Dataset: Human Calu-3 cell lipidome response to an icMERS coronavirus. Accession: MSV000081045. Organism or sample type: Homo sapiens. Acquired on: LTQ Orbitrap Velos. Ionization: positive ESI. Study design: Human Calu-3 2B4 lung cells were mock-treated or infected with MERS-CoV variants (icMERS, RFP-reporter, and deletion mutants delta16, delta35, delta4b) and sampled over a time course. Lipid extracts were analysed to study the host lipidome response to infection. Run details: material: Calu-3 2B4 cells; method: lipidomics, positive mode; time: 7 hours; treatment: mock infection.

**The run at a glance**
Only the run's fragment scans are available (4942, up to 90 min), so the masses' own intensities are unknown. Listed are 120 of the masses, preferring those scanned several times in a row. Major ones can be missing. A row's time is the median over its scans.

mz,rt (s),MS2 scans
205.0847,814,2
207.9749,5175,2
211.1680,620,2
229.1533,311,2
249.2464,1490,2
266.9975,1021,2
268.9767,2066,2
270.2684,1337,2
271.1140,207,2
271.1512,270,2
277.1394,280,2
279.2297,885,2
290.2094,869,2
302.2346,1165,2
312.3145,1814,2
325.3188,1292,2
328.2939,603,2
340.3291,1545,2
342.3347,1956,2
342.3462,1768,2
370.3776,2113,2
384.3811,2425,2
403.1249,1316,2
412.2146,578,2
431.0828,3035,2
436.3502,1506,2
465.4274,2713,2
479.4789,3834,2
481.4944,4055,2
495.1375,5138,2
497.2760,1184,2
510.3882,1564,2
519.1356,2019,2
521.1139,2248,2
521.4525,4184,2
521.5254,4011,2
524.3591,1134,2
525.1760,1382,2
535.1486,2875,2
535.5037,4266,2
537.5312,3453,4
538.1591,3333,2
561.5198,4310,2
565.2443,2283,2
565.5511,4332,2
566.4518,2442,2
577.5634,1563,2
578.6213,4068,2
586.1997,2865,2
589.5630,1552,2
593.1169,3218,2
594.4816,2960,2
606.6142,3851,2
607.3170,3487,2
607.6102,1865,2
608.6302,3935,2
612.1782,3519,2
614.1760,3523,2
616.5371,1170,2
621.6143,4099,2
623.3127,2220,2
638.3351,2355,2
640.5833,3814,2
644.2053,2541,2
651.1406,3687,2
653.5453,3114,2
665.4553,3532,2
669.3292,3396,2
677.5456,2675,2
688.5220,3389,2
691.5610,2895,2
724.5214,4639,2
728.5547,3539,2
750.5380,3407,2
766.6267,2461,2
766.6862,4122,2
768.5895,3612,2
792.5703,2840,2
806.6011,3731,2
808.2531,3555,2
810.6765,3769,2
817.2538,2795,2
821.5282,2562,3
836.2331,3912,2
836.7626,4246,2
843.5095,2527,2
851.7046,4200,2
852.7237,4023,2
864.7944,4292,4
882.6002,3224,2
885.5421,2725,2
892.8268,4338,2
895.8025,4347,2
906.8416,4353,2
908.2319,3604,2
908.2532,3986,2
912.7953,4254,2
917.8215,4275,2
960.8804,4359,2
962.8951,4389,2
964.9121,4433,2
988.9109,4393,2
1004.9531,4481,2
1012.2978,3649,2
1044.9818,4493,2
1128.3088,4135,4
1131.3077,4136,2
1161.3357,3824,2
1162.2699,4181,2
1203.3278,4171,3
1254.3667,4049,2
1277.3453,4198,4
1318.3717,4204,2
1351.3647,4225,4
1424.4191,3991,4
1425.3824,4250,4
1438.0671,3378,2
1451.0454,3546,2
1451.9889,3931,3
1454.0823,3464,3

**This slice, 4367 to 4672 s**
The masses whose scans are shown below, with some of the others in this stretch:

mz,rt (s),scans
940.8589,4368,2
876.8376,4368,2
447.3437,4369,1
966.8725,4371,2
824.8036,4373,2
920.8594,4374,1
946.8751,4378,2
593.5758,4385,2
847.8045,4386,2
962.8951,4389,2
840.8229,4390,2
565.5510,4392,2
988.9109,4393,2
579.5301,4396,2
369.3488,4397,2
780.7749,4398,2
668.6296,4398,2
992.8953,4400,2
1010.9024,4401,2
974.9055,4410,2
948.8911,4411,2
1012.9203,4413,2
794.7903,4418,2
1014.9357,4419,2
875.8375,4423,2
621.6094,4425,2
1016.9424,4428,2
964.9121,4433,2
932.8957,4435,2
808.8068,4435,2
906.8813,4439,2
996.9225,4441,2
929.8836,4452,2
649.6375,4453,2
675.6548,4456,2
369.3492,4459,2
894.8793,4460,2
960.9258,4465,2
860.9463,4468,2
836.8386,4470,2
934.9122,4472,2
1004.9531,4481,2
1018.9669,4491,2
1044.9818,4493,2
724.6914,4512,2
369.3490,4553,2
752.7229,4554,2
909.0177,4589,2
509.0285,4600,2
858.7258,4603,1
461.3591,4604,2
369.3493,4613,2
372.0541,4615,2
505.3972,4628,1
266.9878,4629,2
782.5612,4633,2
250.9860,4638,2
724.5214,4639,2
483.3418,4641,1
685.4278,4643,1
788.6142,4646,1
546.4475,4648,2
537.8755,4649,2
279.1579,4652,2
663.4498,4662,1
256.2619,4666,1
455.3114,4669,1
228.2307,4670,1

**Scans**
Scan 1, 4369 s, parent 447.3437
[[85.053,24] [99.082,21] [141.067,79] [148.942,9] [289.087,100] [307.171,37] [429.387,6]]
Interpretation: Ion formula probably C28H47O4+. This scan alone may not settle the call. Much of the strong signal is not assigned to this ion.

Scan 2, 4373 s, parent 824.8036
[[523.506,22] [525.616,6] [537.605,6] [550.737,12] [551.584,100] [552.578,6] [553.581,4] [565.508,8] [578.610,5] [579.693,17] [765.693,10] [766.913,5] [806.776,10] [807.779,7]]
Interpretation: Ion formula probably C52H106NO5+. This scan alone may not settle the call.

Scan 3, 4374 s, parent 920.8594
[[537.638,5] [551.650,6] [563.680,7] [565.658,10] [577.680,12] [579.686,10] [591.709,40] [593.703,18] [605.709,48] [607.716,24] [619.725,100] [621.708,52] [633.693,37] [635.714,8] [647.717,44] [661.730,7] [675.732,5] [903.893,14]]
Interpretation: Ion formula probably C58H114NO6+. This scan alone may not settle the call.

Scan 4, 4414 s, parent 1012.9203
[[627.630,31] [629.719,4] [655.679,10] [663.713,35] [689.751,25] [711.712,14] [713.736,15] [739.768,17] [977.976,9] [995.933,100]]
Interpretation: Ion formula probably C65H122NO6+.

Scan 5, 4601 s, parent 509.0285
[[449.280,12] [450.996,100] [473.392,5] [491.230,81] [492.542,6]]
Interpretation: Likely inorganic or metal-containing ion. This scan alone may not settle the call. Estimated probability 0.78.

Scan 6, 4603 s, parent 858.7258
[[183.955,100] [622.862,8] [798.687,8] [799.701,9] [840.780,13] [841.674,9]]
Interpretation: Ion formula probably C50H101NO7P+. Another ion of the same compound would help confirm this.

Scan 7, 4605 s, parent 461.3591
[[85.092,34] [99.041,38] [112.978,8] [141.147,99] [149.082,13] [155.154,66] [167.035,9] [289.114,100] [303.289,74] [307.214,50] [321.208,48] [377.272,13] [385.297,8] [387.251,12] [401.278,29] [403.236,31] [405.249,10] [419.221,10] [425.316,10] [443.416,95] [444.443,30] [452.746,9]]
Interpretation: Ion formula probably C29H49O4+. Much of the strong signal is not assigned to this ion.

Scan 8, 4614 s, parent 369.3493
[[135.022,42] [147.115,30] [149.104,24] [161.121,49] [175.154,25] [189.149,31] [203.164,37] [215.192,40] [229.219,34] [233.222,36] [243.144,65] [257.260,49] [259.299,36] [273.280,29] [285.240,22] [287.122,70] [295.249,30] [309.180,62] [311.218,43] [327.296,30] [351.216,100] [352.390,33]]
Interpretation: Composition C27H45+; not identified further. This scan alone may not settle the call. Much of the strong signal is not assigned to this ion.

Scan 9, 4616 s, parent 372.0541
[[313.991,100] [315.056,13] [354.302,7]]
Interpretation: Likely inorganic or metal-containing ion. This scan alone may not settle the call. Estimated probability 0.78.

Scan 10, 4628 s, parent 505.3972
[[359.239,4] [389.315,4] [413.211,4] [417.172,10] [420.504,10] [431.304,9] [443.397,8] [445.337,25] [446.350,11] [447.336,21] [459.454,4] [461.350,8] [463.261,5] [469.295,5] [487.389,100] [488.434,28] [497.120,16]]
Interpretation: Ion formula probably C30H53N2O4+. Estimated probability 0.80.
Peak formulas, by exact mass: 389.315 C24H41N2O2+ | 446.350 C27H46N2O3+• | 487.389 C30H51N2O3+ loss of H2O

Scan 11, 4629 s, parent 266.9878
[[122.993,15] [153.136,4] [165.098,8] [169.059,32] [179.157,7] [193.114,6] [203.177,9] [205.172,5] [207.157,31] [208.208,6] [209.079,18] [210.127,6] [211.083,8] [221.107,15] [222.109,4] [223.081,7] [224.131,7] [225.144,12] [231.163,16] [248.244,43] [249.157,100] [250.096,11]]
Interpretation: Likely inorganic or metal-containing ion. This scan alone may not settle the call. Estimated probability 0.78.

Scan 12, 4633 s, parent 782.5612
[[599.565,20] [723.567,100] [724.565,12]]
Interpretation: Composition C42H82NNaO8P+; not identified further. This scan alone may not settle the call.

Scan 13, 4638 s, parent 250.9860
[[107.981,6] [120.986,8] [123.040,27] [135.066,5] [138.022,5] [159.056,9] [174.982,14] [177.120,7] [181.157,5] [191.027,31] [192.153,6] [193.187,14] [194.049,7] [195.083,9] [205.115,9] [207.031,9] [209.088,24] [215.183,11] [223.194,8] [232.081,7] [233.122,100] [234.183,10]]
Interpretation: Likely inorganic or metal-containing ion. This scan alone may not settle the call. Estimated probability 0.78.

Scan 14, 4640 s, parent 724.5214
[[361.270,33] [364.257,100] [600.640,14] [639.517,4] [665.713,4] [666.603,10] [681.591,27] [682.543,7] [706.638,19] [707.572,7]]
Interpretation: Ion formula probably C41H75NO7P+. Much of the strong signal is not assigned to this ion.

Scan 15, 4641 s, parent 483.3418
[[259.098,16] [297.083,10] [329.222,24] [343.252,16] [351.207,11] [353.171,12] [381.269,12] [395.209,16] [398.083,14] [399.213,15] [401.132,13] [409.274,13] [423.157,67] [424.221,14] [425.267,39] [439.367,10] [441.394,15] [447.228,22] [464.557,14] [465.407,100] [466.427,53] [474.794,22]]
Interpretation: Ion formula probably C29H48NaO4+. Another ion of the same compound would help confirm this.

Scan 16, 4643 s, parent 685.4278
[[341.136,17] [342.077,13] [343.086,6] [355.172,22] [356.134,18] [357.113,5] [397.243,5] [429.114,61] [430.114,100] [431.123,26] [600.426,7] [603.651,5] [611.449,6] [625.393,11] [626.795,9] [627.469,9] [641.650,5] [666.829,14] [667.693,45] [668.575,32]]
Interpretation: Ion formula probably C42H63NaO4P+. Another ion of the same compound would help confirm this.

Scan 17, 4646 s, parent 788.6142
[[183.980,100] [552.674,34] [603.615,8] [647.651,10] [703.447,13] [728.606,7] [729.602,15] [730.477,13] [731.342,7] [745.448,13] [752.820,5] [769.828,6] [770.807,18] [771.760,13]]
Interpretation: Tentatively the lipid PC 36:1 (C44H86NO8P, [M+H]+). This scan alone may not settle the call. Estimated probability 0.57.

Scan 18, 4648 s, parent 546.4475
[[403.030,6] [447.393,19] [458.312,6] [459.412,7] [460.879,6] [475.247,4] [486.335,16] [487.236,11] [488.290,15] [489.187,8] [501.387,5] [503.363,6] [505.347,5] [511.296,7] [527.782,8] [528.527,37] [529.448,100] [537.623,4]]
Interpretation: Ion formula probably C34H60NO4+. Estimated probability 0.55.
Peak formulas, by exact mass: 529.448 C34H59NO3+•

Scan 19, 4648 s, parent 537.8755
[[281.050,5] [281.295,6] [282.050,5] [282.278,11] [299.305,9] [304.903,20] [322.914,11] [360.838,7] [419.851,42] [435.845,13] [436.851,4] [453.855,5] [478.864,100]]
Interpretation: Likely inorganic or metal-containing ion. Estimated probability 0.80.

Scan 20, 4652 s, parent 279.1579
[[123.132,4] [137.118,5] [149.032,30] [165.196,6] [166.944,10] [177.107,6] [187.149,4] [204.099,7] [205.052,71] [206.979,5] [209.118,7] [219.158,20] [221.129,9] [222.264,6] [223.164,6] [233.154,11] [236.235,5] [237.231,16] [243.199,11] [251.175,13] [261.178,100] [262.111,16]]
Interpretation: Ion formula probably C16H23O4+. This scan alone may not settle the call. Much of the strong signal is not assigned to this ion.

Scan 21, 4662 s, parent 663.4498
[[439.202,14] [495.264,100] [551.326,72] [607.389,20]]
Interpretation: Tentatively Tris(2,4-di-tert-butylphenyl)phosphate, CC(C)(C)c1ccc(OP(=O)(Oc2ccc(C(C)(C)C)cc2C(C)(C)C)Oc2ccc(C(C)(C)C)cc2C(C)(C)C)c(C(C)(C)C)c1 (C42H63O4P, [M+H]+). Estimated probability 0.54. Likely class: Organic phosphoric acids and derivatives.
Peak formulas, by exact mass: 439.202 C26H32O4P+ | 495.264 C30H40O4P+ | 551.326 C34H48O4P+ | 607.389 C38H56O4P+ loss of C4H8
Ranked candidates for C42H63O4P [M+H]+: Tris(2,4-di-tert-butylphenyl)phosphate, CC(C)(C)c1ccc(OP(=O)(Oc2ccc(C(C)(C)C)cc2C(C)(C)C)Oc2ccc(C(C)(C)C)cc2C(C)(C)C)c(C(C)(C)C)c1 (0.54) | tris(3,5-ditert-butylphenyl) phosphate, CC(C)(C)c1cc(OP(=O)(Oc2cc(C(C)(C)C)cc(C(C)(C)C)c2)Oc2cc(C(C)(C)C)cc(C(C)(C)C)c2)cc(C(C)(C)C)c1 (0.04) | other (0.42)

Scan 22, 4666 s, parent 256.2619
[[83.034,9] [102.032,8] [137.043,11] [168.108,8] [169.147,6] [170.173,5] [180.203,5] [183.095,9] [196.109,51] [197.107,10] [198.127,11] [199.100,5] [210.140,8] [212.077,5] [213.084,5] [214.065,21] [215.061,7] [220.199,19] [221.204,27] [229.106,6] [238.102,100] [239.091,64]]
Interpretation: Ion formula probably C16H34NO+. Much of the strong signal is not assigned to this ion.

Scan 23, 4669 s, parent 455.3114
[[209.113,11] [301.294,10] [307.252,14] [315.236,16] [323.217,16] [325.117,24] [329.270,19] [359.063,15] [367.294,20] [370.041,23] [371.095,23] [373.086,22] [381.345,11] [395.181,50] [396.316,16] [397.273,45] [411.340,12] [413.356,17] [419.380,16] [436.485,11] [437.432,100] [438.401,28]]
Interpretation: Ion formula probably C27H44NaO4+. Another ion of the same compound would help confirm this.

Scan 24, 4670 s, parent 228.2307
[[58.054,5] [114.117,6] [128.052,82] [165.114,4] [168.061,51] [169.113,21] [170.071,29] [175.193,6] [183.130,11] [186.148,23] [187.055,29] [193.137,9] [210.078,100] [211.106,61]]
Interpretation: Ion formula probably C14H30NO+. This scan alone may not settle the call. Much of the strong signal is not assigned to this ion.

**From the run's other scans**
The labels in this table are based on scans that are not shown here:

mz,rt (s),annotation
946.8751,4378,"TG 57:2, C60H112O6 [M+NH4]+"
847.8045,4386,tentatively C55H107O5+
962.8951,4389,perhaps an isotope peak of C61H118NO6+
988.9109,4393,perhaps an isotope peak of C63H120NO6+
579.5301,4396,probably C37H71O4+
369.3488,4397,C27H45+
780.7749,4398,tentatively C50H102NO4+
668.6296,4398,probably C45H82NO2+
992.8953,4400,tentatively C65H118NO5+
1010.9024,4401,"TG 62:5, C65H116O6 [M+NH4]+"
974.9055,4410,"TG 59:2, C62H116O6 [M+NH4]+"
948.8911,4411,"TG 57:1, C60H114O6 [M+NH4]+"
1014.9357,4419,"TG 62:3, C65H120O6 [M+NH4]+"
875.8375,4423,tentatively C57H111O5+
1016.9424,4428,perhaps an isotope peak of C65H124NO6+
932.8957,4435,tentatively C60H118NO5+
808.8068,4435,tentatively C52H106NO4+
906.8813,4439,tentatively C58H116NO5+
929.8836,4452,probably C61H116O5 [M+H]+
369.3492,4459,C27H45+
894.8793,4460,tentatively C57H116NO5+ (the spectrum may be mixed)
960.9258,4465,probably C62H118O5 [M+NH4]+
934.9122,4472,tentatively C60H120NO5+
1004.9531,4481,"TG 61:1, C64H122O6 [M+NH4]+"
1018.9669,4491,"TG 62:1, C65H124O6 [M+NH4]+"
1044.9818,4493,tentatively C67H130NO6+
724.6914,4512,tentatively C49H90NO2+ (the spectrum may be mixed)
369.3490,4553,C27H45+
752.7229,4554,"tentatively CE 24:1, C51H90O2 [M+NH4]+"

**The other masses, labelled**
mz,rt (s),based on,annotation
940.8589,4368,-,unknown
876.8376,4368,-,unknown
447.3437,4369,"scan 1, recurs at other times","tentatively C28H47O4+ (the spectrum may be mixed) (perhaps background, or a peak's tail)"
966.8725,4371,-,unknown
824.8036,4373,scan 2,tentatively C52H106NO5+
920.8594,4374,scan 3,tentatively C58H114NO6+
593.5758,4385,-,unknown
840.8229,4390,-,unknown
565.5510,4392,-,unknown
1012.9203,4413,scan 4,tentatively C65H122NO6+
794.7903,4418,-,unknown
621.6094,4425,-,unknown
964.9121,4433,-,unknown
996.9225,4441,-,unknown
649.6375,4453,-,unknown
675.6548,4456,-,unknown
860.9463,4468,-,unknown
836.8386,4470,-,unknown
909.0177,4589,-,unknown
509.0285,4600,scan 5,probably an inorganic or metal-containing ion
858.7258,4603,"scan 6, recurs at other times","tentatively C50H101NO7P+ (perhaps background, or a peak's tail)"
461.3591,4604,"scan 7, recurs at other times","tentatively C29H49O4+ (the spectrum may be mixed) (perhaps background, or a peak's tail)"
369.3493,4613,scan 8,probably C27H45+ (the spectrum may be mixed)
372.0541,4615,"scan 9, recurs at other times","probably an inorganic or metal-containing ion (perhaps background, or a peak's tail)"
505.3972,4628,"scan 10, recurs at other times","tentatively C30H53N2O4+ (perhaps background, or a peak's tail)"
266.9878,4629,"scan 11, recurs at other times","probably an inorganic or metal-containing ion (perhaps background, or a peak's tail)"
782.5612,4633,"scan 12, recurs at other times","probably C42H82NNaO8P+ (perhaps background, or a peak's tail)"
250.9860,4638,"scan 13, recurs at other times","probably an inorganic or metal-containing ion (perhaps background, or a peak's tail)"
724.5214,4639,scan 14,tentatively C41H75NO7P+ (the spectrum may be mixed)
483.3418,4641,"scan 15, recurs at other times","tentatively C29H48NaO4+ (perhaps background, or a peak's tail)"
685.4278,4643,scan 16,tentatively C42H63NaO4P+
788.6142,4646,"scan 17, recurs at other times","tentatively PC 36:1, C44H86NO8P [M+H]+ (perhaps background, or a peak's tail)"
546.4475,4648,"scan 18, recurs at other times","tentatively C34H60NO4+ (perhaps background, or a peak's tail)"
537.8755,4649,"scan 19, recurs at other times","probably an inorganic or metal-containing ion (perhaps background, or a peak's tail)"
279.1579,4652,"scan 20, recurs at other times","tentatively C16H23O4+ (the spectrum may be mixed) (perhaps background, or a peak's tail)"
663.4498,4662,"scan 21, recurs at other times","tentatively Tris(2,4-di-tert-butylphenyl)phosphate, C42H63O4P [M+H]+, usually a lab contaminant (perhaps background, or a peak's tail)"
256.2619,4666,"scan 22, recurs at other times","tentatively C16H34NO+ (the spectrum may be mixed) (perhaps background, or a peak's tail)"
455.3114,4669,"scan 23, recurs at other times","tentatively C27H44NaO4+ (perhaps background, or a peak's tail)"
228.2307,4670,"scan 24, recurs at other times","tentatively C14H30NO+ (the spectrum may be mixed) (perhaps background, or a peak's tail)"